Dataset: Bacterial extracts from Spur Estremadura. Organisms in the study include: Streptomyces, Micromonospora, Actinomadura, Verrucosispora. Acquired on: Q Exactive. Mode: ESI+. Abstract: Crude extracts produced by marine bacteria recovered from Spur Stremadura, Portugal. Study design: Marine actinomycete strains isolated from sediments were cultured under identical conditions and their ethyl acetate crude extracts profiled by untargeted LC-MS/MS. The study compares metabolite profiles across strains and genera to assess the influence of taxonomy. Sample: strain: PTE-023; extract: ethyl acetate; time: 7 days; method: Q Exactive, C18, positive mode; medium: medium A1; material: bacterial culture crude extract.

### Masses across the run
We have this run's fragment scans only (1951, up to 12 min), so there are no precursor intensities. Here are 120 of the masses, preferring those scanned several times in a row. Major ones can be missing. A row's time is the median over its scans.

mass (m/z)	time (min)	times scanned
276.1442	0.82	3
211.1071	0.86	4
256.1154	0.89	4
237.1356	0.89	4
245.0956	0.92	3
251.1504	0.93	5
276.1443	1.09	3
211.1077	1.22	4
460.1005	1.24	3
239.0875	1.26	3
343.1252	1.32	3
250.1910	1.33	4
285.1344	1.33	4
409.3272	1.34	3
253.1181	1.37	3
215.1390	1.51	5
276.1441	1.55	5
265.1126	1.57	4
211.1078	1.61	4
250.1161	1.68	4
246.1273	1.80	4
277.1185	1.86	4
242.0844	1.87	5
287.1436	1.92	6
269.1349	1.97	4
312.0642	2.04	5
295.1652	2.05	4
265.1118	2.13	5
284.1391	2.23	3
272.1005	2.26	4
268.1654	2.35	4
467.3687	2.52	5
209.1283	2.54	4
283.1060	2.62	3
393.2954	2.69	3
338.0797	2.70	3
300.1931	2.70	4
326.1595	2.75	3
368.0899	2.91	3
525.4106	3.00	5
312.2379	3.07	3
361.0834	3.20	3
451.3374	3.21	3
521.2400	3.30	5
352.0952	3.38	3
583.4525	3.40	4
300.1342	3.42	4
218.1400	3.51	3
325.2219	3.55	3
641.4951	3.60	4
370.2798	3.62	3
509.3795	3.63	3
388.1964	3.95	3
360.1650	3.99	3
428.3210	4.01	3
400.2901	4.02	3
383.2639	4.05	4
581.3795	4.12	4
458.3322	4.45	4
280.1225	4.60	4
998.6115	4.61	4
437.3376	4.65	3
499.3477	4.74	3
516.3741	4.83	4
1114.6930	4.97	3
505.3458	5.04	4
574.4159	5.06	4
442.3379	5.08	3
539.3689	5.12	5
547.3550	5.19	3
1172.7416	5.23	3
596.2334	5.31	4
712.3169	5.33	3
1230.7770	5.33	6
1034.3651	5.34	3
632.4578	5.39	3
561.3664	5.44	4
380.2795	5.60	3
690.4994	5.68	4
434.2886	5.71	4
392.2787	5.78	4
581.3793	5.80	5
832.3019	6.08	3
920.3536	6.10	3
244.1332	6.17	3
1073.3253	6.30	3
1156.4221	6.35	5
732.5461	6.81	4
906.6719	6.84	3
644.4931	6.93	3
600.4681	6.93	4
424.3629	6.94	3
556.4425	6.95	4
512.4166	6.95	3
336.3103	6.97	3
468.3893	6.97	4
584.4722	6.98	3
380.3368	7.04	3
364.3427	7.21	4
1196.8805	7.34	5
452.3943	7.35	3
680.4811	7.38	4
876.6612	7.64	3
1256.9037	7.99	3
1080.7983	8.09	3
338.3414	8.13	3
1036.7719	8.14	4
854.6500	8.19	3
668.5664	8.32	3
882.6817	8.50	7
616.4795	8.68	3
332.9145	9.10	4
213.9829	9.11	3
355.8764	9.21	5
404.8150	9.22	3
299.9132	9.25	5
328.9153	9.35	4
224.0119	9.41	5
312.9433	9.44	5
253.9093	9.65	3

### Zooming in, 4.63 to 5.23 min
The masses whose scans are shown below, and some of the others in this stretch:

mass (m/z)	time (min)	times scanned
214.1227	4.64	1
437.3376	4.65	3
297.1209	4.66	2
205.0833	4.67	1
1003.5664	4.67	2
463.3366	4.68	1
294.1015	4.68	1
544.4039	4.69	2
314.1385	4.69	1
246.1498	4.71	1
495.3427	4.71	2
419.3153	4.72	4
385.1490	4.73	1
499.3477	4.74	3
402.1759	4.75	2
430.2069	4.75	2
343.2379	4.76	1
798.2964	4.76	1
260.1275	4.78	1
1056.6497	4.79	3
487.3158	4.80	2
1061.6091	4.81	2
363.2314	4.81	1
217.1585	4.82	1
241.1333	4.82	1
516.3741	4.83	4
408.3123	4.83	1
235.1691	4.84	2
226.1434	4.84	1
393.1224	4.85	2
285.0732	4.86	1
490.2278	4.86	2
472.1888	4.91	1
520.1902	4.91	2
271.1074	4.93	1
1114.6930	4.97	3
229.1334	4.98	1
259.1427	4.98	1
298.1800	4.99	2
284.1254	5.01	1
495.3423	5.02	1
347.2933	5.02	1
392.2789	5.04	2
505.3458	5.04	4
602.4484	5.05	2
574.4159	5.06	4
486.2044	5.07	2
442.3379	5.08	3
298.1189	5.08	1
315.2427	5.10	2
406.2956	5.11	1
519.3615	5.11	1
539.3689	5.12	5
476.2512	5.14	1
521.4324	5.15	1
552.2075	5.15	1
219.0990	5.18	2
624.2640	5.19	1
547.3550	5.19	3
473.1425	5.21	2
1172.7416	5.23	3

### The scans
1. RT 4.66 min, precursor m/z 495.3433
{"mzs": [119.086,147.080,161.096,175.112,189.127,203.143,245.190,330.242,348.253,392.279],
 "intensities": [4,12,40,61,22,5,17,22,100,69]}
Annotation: Tentative formulas, best first: C27H47N2O6+, score 0.45; C25H52O7P+, score 0.24. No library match.

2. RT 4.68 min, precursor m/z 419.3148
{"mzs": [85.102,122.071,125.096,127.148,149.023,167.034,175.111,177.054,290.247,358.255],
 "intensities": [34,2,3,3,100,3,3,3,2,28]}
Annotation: C26H43O4+; most likely C26H42O4 as [M+H]+. No structure assigned. Class: Benzene and substituted derivatives.
Peak assignments:
  149.023 = C8H5O3+
  85.102 = C6H13+

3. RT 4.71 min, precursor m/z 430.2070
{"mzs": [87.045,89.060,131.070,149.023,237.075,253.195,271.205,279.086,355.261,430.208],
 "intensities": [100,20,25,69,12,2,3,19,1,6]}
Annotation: C20H32NO9+; most likely C20H28O9 as [M+NH4]+. No structure assigned. Class: Benzene and substituted derivatives.
Peak assignments:
  430.208 = C20H32NO9+ precursor
  237.075 = C12H13O5+
  149.023 = C8H5O3+
  131.070 = C6H11O3+
  89.060 = C4H9O2+
  87.045 = C4H7O2+

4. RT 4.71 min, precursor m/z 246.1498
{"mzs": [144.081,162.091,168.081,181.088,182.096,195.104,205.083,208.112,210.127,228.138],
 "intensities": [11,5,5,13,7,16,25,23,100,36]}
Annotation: Best ion formula, uncertain: C15H20NO2+.
Peak assignments:
  228.138 = C15H18NO+
  210.127 = C15H16N+
  195.104 = C14H13N+•
  182.096 = C13H12N+
  181.088 = C13H11N+•
  168.081 = C12H10N+
  162.091 = C10H12NO+
  144.081 = C10H10N+

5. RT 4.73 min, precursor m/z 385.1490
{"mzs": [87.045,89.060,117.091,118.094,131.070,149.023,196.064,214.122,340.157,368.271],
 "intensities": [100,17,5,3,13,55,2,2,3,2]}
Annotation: C18H25O9+; most likely C18H24O9 as [M+H]+. No structure assigned. Class: Benzene and substituted derivatives.
Peak assignments:
  149.023 = C8H5O3+
  131.070 = C6H11O3+
  117.091 = C6H13O2+
  89.060 = C4H9O2+
  87.045 = C4H7O2+
Possible structures for C18H24O9 [M+H]+ (probability):
  0.08 CC(=O)OCCOCCOCCOCCOC(=O)c1ccccc1C(=O)O (in silico)
  0.08 CC(=O)OCCOCCOC(=O)c1ccccc1C(=O)OCCOCCO (in silico)
  0.84 none of these

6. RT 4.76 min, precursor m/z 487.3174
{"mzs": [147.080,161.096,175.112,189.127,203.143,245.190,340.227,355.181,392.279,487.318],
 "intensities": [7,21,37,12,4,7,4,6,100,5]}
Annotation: Best ion formula, uncertain: C28H43N2O5+.
Peak assignments:
  487.318 = C28H43N2O5+ precursor
  392.279 = C23H38NO4+
  245.190 = C17H25O+
  189.127 = C13H17O+
  175.112 = C12H15O+
  161.096 = C11H13O+
  147.080 = C10H11O+

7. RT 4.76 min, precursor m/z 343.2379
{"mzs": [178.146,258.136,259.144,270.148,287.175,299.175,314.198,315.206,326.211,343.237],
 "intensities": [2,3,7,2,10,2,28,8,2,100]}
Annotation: C21H31N2O2+; most likely C21H30N2O2 as [M+H]+. No structure assigned.
Peak assignments:
  343.237 = C21H31N2O2+ precursor
  326.211 = C21H28NO2+
  315.206 = C19H27N2O2+
  314.198 = C19H26N2O2+•
  299.175 = C18H23N2O2+
  287.175 = C17H23N2O2+
  270.148 = C17H20NO2+
  259.144 = C15H19N2O2+

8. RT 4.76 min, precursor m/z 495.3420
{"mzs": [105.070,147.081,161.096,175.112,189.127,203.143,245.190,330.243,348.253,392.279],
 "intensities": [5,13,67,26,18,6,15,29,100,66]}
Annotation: By mass alone: 105.070 C8H9+. Tentative formulas, best first: C27H47N2O6+, score 0.35. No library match.

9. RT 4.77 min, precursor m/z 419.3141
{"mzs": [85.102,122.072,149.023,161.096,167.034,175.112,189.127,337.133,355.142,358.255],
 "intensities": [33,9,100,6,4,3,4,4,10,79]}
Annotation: C26H43O4+; most likely C26H42O4 as [M+H]+. No structure assigned.
Peak assignments:
  167.034 = C8H7O4+
  161.096 = C11H13O+
  149.023 = C8H5O3+
  85.102 = C6H13+
Possible structures for C26H42O4 [M+H]+ (probability):
  0.07 Diisononyl phthalate, CC(C)CCCCCCOC(=O)c1ccccc1C(=O)OCCCCCCC(C)C
  0.03 Octyl decyl phthalate, CCCCCCCCCCOC(=O)c1ccccc1C(=O)OCCCCCCCC
  0.90 none of these

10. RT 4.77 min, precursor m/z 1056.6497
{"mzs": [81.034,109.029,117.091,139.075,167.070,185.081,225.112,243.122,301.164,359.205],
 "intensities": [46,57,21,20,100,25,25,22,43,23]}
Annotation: By mass alone: 109.029 C6H5O2+, 81.034 C5H5O+. No formula scored well. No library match.

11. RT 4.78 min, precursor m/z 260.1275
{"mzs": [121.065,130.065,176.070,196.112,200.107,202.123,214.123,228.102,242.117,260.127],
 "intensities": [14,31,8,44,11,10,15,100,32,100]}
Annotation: The ion is C15H18NO3+.
Peak assignments:
  260.127 = C15H18NO3+ precursor
  242.117 = C15H16NO2+
  228.102 = C14H14NO2+
  214.123 = C14H16NO+
  202.123 = C13H16NO+
  200.107 = C13H14NO+
  196.112 = C14H14N+
  176.070 = C10H10NO2+
  130.065 = C9H8N+
  121.065 = C8H9O+

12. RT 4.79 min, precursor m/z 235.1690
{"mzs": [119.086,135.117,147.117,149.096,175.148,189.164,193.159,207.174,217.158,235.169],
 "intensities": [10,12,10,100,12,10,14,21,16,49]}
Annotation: The ion is C15H23O2+.
Peak assignments:
  235.169 = C15H23O2+ precursor
  217.158 = C15H21O+
  207.174 = C14H23O+
  193.159 = C13H21O+
  189.164 = C14H21+
  175.148 = C13H19+
  149.096 = C10H13O+
  147.117 = C11H15+
  135.117 = C10H15+
  119.086 = C9H11+

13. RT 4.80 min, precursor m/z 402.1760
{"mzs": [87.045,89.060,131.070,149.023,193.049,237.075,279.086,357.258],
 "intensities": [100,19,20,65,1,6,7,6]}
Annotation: Appears at about the same time as scan 5, and together they fit one molecule, C18H24O9, as [M+H]+ there and [M+NH4]+ here. That would make the ion C18H28NO9+.
Peak assignments:
  237.075 = C12H13O5+
  149.023 = C8H5O3+
  131.070 = C6H11O3+
  89.060 = C4H9O2+
  87.045 = C4H7O2+
Possible structures for C18H24O9 [M+NH4]+ (probability):
  0.20 CC(=O)OCCOCCOC(=O)c1ccccc1C(=O)OCCOCCO (in silico)
  0.80 none of these

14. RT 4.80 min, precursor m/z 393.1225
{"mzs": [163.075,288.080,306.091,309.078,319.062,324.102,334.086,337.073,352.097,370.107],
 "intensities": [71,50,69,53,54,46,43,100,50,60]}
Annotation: Tentative formulas, best first: C17H21N4O5S+, score 0.50; C25H17N2O3+, score 0.14. The first would be C17H20N4O5S as [M+H]+. Under C17H21N4O5S+: assigned product ions: 352.097 C15H18N3O5S+, 334.086 C15H16N3O4S+, 324.102 C14H18N3O4S+, 306.091 C14H16N3O3S+, 288.080 C14H14N3O2S+, 163.075 C10H11O2+. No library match.

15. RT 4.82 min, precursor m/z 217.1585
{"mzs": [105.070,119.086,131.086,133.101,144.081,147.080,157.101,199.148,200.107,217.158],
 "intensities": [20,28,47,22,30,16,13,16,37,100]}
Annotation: The ion is C15H21O+.
Peak assignments:
  217.158 = C15H21O+ precursor
  199.148 = C15H19+
  157.101 = C12H13+
  147.080 = C10H11O+
  133.101 = C10H13+
  131.086 = C10H11+
  119.086 = C9H11+
  105.070 = C8H9+

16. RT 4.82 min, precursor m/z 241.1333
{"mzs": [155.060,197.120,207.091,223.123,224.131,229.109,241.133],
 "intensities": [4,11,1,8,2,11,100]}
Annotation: C15H17N2O+; most likely C15H16N2O as [M+H]+. No structure assigned.
Peak assignments:
  241.133 = C15H17N2O+ precursor
  224.131 = C15H16N2+•
  223.123 = C15H15N2+
  207.091 = C14H11N2+
  197.120 = C14H15N+•
  155.060 = C10H7N2+

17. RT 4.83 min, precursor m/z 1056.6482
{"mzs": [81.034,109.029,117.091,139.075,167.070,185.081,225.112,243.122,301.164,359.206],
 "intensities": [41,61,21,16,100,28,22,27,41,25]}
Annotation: By mass alone: 109.029 C6H5O2+, 81.034 C5H5O+. No formula scored well. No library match.

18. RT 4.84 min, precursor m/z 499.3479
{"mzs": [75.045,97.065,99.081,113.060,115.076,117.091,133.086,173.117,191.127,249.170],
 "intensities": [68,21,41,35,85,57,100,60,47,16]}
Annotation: C24H51O10+; most likely C24H50O10 as [M+H]+. No structure assigned.
Peak assignments:
  249.170 = C12H25O5+
  191.127 = C9H19O4+
  173.117 = C9H17O3+
  133.086 = C6H13O3+
  117.091 = C6H13O2+
  115.076 = C6H11O2+
  113.060 = C6H9O2+
  99.081 = C6H11O+
  97.065 = C6H9O+
  75.045 = C3H7O2+

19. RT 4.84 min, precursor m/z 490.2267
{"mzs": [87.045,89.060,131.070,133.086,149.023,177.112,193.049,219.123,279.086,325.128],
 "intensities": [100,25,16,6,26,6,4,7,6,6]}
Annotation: C22H36NO11+; most likely C22H32O11 as [M+NH4]+. No structure assigned. Class: Benzene and substituted derivatives.
Peak assignments:
  325.128 = C16H21O7+
  219.123 = C10H19O5+
  177.112 = C8H17O4+
  149.023 = C8H5O3+
  133.086 = C6H13O3+
  131.070 = C6H11O3+
  89.060 = C4H9O2+
  87.045 = C4H7O2+

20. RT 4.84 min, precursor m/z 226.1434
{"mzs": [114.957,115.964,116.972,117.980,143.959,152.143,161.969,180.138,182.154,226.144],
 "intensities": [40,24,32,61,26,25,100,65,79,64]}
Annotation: C12H20NO3+; most likely C12H19NO3 as [M+H]+. No structure assigned. Much of the strong signal is not assigned to this ion.

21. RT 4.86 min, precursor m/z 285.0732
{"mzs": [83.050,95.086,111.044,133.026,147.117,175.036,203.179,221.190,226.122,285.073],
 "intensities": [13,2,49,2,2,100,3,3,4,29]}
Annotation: Best ion formula, uncertain: C14H14NaO5+.
Peak assignments:
  285.073 = C14H14NaO5+ precursor
  175.036 = C8H8NaO3+
  111.044 = C6H7O2+
  83.050 = C5H7O+

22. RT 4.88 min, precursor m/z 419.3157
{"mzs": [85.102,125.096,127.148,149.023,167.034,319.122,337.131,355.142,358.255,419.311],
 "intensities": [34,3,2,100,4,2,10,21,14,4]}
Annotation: C26H43O4+; most likely C26H42O4 as [M+H]+. No structure assigned. Class: Benzene and substituted derivatives.
Peak assignments:
  149.023 = C8H5O3+
  85.102 = C6H13+

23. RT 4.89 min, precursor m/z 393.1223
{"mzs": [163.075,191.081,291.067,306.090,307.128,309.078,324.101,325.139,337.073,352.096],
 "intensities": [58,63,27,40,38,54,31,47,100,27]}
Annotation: Tentative formulas, best first: C17H21N4O5S+, score 0.57. The first would be C17H20N4O5S as [M+H]+. Under C17H21N4O5S+: peaks explained: 352.096 C15H18N3O5S+, 324.101 C14H18N3O4S+, 307.128 C15H19N2O5+, 306.090 C14H16N3O3S+, 191.081 C10H11N2O2+, 163.075 C10H11O2+. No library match.

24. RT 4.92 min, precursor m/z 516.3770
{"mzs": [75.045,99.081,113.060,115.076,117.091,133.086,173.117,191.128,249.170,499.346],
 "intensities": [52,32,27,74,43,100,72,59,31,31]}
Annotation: C24H54NO10+; most likely C24H50O10 as [M+NH4]+. No structure assigned.
Peak assignments:
  499.346 = C24H51O10+
  249.170 = C12H25O5+
  191.128 = C9H19O4+
  173.117 = C9H17O3+
  133.086 = C6H13O3+
  117.091 = C6H13O2+
  115.076 = C6H11O2+
  113.060 = C6H9O2+
  99.081 = C6H11O+
  75.045 = C3H7O2+

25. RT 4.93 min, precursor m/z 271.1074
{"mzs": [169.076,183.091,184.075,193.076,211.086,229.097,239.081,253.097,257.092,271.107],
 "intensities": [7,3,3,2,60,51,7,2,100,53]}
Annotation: C15H15N2O3+; most likely C15H14N2O3 as [M+H]+. No structure assigned.
Peak assignments:
  271.107 = C15H15N2O3+ precursor
  257.092 = C14H13N2O3+
  239.081 = C14H11N2O2+
  229.097 = C13H13N2O2+
  211.086 = C13H11N2O+
  169.076 = C11H9N2+
Possible structures for C15H14N2O3 [M+H]+ (probability):
  0.14 Sphecoline C, COC(=O)c1cc2c([nH]c3ccccc32)c(C(C)O)n1
  0.04 COC(=O)c1cc2c([nH]c3ccccc32)c(CCO)n1 (in silico)
  0.82 none of these

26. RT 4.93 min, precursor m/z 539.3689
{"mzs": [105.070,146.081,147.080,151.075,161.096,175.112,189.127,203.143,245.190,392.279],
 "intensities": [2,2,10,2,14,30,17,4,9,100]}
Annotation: Tentative formulas, best first: C29H51N2O7+, score 0.48. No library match.

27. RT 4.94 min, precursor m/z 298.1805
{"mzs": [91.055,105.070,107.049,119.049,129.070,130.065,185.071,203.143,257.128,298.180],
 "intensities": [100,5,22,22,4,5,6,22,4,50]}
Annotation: The ion is C19H24NO2+.
Peak assignments:
  298.180 = C19H24NO2+ precursor
  203.143 = C14H19O+
  130.065 = C9H8N+
  119.049 = C8H7O+
  107.049 = C7H7O+
  105.070 = C8H9+
  91.055 = C7H7+

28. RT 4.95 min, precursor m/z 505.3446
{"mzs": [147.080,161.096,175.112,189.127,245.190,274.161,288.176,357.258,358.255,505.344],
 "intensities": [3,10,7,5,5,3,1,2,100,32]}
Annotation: Tentative formulas, best first: C32H45N2O3+, score 0.08. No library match.

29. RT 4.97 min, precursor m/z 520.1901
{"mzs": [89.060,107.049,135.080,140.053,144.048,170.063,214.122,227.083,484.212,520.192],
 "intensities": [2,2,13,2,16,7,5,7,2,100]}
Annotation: Neutral losses: HCl to 484.212. By mass alone: 107.049 C7H7O+, 89.060 C4H9O2+. Tentative formulas, best first: C28H30N3O5S+, score 0.08. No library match.

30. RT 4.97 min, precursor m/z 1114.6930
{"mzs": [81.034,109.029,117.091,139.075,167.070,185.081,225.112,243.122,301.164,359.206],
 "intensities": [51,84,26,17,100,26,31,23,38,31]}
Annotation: By mass alone: 109.029 C6H5O2+, 81.034 C5H5O+. No formula scored well. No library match.

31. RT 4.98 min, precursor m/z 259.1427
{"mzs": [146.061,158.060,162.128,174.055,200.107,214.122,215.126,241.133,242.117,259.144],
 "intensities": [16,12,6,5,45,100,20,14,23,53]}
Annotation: C15H19N2O2+; most likely C15H18N2O2 as [M+H]+. No structure assigned.
Peak assignments:
  259.144 = C15H19N2O2+ precursor
  242.117 = C15H16NO2+
  241.133 = C15H17N2O+
  214.122 = C14H16NO+
  200.107 = C13H14NO+
  174.055 = C10H8NO2+
  162.128 = C11H16N+
  158.060 = C10H8NO+
  146.061 = C9H8NO+

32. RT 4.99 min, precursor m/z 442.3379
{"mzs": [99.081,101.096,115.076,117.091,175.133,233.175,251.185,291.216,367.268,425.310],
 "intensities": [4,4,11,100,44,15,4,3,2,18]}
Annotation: Likely PPG (7), CC(O)COC(C)COC(C)COC(C)COC(C)COC(C)COC(C)CO (C21H44O8, [M+NH4]+). Class: Organooxygen compounds.
Peak assignments:
  425.310 = C21H45O8+
  251.185 = C12H27O5+
  233.175 = C12H25O4+
  175.133 = C9H19O3+
  117.091 = C6H13O2+
  115.076 = C6H11O2+
  99.081 = C6H11O+
Possible structures for C21H44O8 [M+NH4]+ (probability):
  0.76 PPG (7), CC(O)COC(C)COC(C)COC(C)COC(C)COC(C)COC(C)CO
  0.04 CC(O)COCC(C)OCC(C)OCC(C)OCC(C)OCC(C)OCC(C)O
  0.20 none of these

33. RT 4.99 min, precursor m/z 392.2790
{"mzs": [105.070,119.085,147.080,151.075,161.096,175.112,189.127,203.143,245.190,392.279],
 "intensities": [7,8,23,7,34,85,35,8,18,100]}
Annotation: Tentative formulas, best first: C23H38NO4+, score 0.89. Under C23H38NO4+: fragment formulas: 245.190 C17H25O+, 203.143 C14H19O+, 189.127 C13H17O+, 175.112 C12H15O+, 161.096 C11H13O+, 151.075 C9H11O2+, 147.080 C10H11O+, 119.085 C9H11+, 105.070 C8H9+. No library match. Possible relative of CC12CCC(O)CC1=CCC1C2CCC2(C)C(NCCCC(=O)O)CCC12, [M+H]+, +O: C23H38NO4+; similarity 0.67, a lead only.

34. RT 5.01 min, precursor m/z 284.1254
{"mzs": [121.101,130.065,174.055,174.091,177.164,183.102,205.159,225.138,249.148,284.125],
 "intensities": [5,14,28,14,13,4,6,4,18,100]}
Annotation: C15H19NNaO3+; most likely C15H19NO3 as [M+Na]+. No structure assigned. Another ion of the same compound would help confirm this.
Peak assignments:
  284.125 = C15H19NNaO3+ precursor
  183.102 = C10H15O3+
  174.091 = C11H12NO+
  174.055 = C10H8NO2+
  130.065 = C9H8N+
  121.101 = C9H13+

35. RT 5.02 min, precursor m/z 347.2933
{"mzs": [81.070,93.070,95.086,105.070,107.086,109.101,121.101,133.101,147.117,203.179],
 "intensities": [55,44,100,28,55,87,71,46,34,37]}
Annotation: The ion is C23H39O2+.
Peak assignments:
  203.179 = C15H23+
  147.117 = C11H15+
  133.101 = C10H13+
  121.101 = C9H13+
  109.101 = C8H13+
  107.086 = C8H11+
  105.070 = C8H9+
  95.086 = C7H11+
  93.070 = C7H9+
  81.070 = C6H9+

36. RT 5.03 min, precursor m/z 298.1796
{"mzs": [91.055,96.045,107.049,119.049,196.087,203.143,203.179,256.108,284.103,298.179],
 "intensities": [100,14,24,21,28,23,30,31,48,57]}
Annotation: C19H24NO2+; most likely C19H23NO2 as [M+H]+. No structure assigned.
Peak assignments:
  298.179 = C19H24NO2+ precursor
  203.143 = C14H19O+
  119.049 = C8H7O+
  107.049 = C7H7O+
  96.045 = C5H6NO+
  91.055 = C7H7+

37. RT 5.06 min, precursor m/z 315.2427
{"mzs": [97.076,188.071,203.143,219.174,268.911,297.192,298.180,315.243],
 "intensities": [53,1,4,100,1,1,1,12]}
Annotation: Best ion formula, uncertain: C20H31N2O+. Class: Benzene and substituted derivatives.
Peak assignments:
  315.243 = C20H31N2O+ precursor
  219.174 = C15H23O+
  203.143 = C14H19O+
  97.076 = C5H9N2+

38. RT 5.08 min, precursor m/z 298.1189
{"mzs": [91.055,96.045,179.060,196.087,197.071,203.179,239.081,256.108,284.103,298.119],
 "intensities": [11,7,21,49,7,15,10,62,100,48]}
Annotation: C16H16N3O3+; most likely C16H15N3O3 as [M+H]+. No structure assigned. Class: Harmala alkaloids.
Peak assignments:
  298.119 = C16H16N3O3+ precursor
  284.103 = C15H14N3O3+
  256.108 = C14H14N3O2+
  239.081 = C14H11N2O2+
  197.071 = C12H9N2O+
  196.087 = C12H10N3+
  179.060 = C12H7N2+
  96.045 = C5H6NO+
  91.055 = C7H7+
Possible structures for C16H15N3O3 [M+H]+ (probability):
  0.16 COC(=O)c1cc2c([nH]c3ccccc32)c(CNC(C)=O)n1 (in silico)
  0.10 COC(=O)c1cc2c([nH]c3ccc(NC(C)=O)cc32)c(C)n1
  0.04 COC(=O)c1cc(C#CCNC(C)=O)c2cccc(N)c2n1
  0.70 none of these

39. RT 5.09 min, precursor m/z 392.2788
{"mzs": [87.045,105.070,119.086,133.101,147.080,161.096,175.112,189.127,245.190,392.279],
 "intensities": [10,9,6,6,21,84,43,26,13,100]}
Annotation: Best ion formula, uncertain: C23H38NO4+. Another ion of the same compound would help confirm this.
Peak assignments:
  392.279 = C23H38NO4+ precursor
  245.190 = C17H25O+
  189.127 = C13H17O+
  175.112 = C12H15O+
  161.096 = C11H13O+
  147.080 = C10H11O+
  133.101 = C10H13+
  119.086 = C9H11+
  105.070 = C8H9+
  87.045 = C4H7O2+

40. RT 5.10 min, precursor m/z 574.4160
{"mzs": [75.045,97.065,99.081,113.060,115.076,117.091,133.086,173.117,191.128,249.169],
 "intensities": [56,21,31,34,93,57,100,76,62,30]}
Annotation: C27H60NO11+; most likely C27H56O11 as [M+NH4]+. No structure assigned.
Peak assignments:
  249.169 = C12H25O5+
  191.128 = C9H19O4+
  173.117 = C9H17O3+
  133.086 = C6H13O3+
  117.091 = C6H13O2+
  115.076 = C6H11O2+
  113.060 = C6H9O2+
  99.081 = C6H11O+
  97.065 = C6H9O+
  75.045 = C3H7O2+

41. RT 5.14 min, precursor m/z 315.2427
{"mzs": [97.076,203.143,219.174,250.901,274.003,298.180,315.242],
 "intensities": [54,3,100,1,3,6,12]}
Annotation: Best ion formula, uncertain: C20H31N2O+. Class: Benzene and substituted derivatives.
Peak assignments:
  315.242 = C20H31N2O+ precursor
  219.174 = C15H23O+
  97.076 = C5H9N2+

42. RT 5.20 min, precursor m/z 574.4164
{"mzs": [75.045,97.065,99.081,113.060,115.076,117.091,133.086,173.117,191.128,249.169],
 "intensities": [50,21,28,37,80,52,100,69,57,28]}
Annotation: C27H60NO11+; most likely C27H56O11 as [M+NH4]+. No structure assigned.
Peak assignments:
  249.169 = C12H25O5+
  191.128 = C9H19O4+
  173.117 = C9H17O3+
  133.086 = C6H13O3+
  117.091 = C6H13O2+
  115.076 = C6H11O2+
  113.060 = C6H9O2+
  99.081 = C6H11O+
  97.065 = C6H9O+
  75.045 = C3H7O2+

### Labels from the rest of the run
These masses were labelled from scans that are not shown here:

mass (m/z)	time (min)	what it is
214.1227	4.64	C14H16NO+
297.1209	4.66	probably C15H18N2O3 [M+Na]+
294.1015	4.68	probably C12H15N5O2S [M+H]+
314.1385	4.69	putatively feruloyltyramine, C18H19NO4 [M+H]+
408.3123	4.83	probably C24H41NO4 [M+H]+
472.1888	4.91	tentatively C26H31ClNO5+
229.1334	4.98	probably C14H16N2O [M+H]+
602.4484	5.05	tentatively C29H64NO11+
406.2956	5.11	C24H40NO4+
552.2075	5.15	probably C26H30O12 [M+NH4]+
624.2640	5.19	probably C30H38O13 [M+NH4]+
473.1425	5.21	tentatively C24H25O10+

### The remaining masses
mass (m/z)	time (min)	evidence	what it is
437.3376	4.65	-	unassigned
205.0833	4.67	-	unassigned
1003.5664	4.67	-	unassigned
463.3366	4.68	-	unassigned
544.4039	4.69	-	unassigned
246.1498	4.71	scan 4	tentatively C15H20NO2+
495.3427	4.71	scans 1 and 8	unassigned
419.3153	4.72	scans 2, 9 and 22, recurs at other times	probably C26H42O4 [M+H]+ (perhaps background, or a peak's tail)
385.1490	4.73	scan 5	probably C18H24O9 [M+H]+
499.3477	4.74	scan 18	probably C24H50O10 [M+H]+
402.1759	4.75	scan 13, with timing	probably [M+NH4]+ of the molecule that gives 385.1490 (C18H24O9)
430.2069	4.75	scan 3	probably C20H28O9 [M+NH4]+
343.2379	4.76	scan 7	probably C21H30N2O2 [M+H]+
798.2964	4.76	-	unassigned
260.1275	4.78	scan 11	C15H18NO3+
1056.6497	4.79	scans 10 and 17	unassigned
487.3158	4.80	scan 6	tentatively C28H43N2O5+
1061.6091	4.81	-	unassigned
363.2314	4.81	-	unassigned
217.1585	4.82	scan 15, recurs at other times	C15H21O+ (perhaps background, or a peak's tail)
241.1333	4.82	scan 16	probably C15H16N2O [M+H]+
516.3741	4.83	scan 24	probably C24H50O10 [M+NH4]+
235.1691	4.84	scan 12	C15H23O2+
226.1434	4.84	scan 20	probably C12H19NO3 [M+H]+ (the spectrum may be mixed)
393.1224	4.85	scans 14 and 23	unassigned
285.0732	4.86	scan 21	tentatively C14H14NaO5+
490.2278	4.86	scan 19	probably C22H32O11 [M+NH4]+
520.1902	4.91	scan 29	unassigned
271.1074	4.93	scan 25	probably C15H14N2O3 [M+H]+
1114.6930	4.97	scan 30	unassigned
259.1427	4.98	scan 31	probably C15H18N2O2 [M+H]+
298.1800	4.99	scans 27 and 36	probably C19H23NO2 [M+H]+
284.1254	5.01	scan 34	probably C15H19NO3 [M+Na]+
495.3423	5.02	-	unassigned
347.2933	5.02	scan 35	C23H39O2+
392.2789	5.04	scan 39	tentatively C23H38NO4+
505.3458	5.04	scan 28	unassigned
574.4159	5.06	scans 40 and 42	probably C27H56O11 [M+NH4]+
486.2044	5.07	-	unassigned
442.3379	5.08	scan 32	likely PPG (7), C21H44O8 [M+NH4]+, usually a lab contaminant
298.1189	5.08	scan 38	probably C16H15N3O3 [M+H]+
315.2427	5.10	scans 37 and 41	tentatively C20H31N2O+
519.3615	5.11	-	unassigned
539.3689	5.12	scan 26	unassigned
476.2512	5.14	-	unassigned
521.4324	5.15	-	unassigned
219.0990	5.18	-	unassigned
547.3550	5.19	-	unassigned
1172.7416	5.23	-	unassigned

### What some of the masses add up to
- At 4.73 min, 2 masses probably come from one molecule, C18H24O9: 385.1490 [M+H]+ and 402.1759 [M+NH4]+.